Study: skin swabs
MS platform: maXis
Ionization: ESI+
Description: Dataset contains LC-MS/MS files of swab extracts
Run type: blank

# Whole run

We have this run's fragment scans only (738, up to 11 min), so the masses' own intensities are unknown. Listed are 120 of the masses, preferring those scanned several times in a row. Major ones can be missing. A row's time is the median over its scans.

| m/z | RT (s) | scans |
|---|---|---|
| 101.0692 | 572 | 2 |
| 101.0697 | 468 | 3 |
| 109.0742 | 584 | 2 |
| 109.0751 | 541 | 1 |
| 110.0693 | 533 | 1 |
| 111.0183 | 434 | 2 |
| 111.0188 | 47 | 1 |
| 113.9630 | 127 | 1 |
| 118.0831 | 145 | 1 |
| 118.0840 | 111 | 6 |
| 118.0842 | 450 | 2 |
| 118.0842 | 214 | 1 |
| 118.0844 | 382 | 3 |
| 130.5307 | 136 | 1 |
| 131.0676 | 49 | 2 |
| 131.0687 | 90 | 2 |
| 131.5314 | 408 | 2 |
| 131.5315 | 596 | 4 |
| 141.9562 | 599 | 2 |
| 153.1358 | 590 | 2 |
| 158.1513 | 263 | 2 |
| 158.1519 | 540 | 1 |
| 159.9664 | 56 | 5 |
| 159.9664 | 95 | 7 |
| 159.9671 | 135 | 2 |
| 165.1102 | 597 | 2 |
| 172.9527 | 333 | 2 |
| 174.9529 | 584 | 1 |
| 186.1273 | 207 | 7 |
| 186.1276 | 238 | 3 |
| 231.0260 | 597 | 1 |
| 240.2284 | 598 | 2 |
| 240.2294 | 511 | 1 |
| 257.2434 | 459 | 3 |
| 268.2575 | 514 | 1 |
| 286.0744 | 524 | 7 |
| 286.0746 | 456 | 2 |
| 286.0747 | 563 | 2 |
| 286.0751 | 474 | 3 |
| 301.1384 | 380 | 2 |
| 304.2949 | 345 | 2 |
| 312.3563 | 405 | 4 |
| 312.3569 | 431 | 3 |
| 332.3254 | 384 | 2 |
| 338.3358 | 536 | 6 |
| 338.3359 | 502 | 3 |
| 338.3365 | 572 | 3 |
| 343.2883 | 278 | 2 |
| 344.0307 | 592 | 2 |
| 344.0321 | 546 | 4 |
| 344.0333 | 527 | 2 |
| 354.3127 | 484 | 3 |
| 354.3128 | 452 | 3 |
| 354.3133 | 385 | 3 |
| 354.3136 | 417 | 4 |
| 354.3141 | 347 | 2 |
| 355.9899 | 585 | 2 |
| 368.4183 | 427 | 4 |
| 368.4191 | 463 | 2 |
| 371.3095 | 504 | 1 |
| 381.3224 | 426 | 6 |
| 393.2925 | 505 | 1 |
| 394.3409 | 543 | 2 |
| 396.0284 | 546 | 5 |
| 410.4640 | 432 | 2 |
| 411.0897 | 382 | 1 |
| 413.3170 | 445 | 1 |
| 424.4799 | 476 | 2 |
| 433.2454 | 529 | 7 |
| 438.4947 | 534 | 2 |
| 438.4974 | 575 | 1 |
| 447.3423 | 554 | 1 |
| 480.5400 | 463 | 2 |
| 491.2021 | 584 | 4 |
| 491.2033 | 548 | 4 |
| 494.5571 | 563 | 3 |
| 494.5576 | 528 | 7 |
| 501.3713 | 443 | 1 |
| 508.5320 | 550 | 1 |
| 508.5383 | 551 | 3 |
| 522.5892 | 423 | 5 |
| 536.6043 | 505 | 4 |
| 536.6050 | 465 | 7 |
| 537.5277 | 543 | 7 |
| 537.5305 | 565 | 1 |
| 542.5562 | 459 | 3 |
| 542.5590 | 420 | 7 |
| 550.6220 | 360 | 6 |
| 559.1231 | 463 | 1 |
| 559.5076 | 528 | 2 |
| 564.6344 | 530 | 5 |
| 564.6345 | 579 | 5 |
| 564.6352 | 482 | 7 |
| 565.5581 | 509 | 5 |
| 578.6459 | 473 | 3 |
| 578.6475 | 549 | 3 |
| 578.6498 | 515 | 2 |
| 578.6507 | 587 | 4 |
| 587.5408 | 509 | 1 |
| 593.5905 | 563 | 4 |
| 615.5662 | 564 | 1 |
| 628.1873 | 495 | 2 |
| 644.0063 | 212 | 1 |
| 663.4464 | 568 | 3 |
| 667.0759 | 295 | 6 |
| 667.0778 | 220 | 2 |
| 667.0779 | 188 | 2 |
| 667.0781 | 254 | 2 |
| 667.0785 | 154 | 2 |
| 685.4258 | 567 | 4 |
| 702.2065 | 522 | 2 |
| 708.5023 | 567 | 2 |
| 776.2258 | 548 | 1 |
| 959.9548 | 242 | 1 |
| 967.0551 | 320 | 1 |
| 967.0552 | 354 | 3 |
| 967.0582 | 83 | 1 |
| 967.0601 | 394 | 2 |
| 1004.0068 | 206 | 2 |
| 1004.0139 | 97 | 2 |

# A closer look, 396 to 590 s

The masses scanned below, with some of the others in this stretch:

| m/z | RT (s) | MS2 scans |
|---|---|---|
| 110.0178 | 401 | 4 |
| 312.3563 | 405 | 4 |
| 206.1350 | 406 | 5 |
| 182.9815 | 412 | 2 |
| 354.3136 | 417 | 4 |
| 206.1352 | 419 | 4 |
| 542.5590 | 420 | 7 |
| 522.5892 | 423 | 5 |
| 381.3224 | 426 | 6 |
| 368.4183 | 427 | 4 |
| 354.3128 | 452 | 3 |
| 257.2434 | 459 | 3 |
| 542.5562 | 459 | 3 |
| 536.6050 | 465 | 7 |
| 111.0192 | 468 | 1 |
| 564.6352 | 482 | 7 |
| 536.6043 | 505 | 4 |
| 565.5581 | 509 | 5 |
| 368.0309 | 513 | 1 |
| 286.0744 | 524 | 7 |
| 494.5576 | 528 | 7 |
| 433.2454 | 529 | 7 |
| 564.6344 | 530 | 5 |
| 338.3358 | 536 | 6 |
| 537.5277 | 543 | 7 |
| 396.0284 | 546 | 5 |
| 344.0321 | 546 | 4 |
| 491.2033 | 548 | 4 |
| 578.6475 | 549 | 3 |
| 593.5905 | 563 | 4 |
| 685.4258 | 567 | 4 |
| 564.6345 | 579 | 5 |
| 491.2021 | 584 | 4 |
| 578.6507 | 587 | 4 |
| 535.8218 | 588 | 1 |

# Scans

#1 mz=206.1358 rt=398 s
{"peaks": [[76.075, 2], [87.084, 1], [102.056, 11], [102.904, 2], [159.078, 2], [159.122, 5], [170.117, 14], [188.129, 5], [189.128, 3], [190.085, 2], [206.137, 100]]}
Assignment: Likely Dexpanthenol, CC(C)(CO)C(O)C(=O)NCCCO or a close isomer (C9H19NO4, [M+H]+). (p = 0.71).
Fragment ions:
76.075 = C3H10NO+
102.056 = C4H8NO2+
170.117 = C9H16NO2+
188.129 = C9H18NO3+
206.137 = C9H20NO4+ precursor
Structure candidates for C9H19NO4 [M+H]+, most likely first:
Dexpanthenol, CC(C)(CO)C(O)C(=O)NCCCO (40%)
none of these (60%)

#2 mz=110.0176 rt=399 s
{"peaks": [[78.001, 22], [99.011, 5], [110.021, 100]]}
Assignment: Probably not a sample metabolite as such: magnesium adduct ion, MgC2H7O2Na+. A better scan would help confirm this. (p = 0.80)

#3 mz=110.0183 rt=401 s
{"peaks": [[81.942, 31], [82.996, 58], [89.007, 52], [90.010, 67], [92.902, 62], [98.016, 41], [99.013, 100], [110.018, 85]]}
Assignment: Reads as inorganic or metal-containing ion. A better scan would help confirm this. (p = 0.78)

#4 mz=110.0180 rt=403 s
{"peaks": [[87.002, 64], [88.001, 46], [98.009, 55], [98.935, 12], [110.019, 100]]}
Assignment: Probably not a sample metabolite as such: magnesium adduct ion, MgC2H7O2Na+. A better scan would help confirm this. (p = 0.80)

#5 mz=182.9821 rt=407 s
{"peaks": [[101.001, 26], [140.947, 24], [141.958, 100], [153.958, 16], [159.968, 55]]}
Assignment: Reads as inorganic or metal-containing ion. A better scan would help confirm this. (p = 0.71)

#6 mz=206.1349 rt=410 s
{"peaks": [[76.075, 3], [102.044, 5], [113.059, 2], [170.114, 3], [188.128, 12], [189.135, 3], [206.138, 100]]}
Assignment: Precursor loses 2 H2O to 170.114. Formula: undetermined. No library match.

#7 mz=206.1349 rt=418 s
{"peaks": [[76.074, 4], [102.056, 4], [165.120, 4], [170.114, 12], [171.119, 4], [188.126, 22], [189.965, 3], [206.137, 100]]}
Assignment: Precursor loses H2O to 188.126, 2 H2O to 170.114. Formula: undetermined. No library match.

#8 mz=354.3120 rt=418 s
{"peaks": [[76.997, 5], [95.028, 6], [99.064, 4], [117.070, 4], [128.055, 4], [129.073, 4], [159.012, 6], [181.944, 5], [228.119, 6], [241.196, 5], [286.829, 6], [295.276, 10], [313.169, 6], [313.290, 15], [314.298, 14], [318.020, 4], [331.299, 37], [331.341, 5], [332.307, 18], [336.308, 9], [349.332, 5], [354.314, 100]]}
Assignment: Best ion formula, uncertain: C23H41NNa+. Another ion of the same compound would help confirm this.

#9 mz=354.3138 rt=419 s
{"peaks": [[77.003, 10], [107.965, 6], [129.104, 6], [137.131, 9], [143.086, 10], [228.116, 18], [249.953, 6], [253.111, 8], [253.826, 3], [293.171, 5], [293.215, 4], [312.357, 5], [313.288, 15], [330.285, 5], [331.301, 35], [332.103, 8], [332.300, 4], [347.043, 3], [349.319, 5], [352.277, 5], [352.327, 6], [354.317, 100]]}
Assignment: Best ion formula, uncertain: C23H41NNa+. Another ion of the same compound would help confirm this.

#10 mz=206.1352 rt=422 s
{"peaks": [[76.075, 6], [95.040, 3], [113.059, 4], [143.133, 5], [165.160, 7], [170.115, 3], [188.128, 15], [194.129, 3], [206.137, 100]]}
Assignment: Precursor loses 2 H2O to 170.115. Formula: undetermined. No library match.

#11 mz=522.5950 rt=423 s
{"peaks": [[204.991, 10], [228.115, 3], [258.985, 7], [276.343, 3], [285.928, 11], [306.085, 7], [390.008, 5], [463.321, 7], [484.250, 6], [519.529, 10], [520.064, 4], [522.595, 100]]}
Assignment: Best ion formula, uncertain: C36H76N+. A better scan would help confirm this.

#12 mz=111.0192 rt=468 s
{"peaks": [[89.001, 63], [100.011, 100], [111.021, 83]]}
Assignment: Best ion formula, uncertain: C2H8O3P+. A better scan would help confirm this.

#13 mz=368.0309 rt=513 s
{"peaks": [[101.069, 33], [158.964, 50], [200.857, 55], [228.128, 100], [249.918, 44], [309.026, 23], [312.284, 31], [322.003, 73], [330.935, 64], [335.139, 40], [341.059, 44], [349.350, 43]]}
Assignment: Best ion formula, uncertain: C13H20ClNO3PS2+.

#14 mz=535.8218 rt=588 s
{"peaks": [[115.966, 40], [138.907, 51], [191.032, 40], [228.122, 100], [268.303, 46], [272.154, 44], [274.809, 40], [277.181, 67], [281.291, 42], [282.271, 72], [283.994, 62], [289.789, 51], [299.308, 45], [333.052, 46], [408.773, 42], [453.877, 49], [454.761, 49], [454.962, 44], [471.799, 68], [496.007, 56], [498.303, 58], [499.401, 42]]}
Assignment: Formula: undetermined. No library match.

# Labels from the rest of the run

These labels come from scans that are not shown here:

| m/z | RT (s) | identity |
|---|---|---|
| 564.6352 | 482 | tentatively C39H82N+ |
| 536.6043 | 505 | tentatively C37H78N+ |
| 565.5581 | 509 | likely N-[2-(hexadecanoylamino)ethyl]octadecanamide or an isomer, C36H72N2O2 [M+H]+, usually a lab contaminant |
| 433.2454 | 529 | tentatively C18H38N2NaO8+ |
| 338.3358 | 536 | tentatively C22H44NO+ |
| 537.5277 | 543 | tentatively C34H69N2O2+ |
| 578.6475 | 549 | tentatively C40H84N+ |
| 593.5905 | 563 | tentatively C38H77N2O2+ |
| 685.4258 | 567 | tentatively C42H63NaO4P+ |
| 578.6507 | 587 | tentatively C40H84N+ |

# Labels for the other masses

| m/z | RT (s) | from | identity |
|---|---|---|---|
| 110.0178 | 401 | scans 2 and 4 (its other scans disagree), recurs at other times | probably a magnesium adduct ion (perhaps background, or a peak's tail) |
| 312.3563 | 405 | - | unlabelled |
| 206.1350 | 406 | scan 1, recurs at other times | likely Dexpanthenol or an isomer, C9H19NO4 [M+H]+ (perhaps background, or a peak's tail) |
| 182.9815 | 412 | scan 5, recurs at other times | probably an inorganic or metal-containing ion (perhaps background, or a peak's tail) |
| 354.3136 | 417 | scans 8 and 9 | tentatively C23H41NNa+ |
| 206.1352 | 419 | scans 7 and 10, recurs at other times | unlabelled (perhaps background, or a peak's tail) |
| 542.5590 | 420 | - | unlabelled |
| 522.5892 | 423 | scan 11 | tentatively C36H76N+ |
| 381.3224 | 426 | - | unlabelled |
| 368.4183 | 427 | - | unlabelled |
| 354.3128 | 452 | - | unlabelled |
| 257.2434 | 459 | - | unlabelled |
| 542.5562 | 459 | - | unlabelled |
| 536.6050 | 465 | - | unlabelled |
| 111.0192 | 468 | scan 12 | tentatively C2H8O3P+ |
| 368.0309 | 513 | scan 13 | tentatively C13H20ClNO3PS2+ |
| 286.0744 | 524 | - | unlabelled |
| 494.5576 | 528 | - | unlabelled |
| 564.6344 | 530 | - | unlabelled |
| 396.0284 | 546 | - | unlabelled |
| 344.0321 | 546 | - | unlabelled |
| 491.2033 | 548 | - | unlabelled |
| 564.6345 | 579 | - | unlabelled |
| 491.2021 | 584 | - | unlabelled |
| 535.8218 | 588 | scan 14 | unlabelled |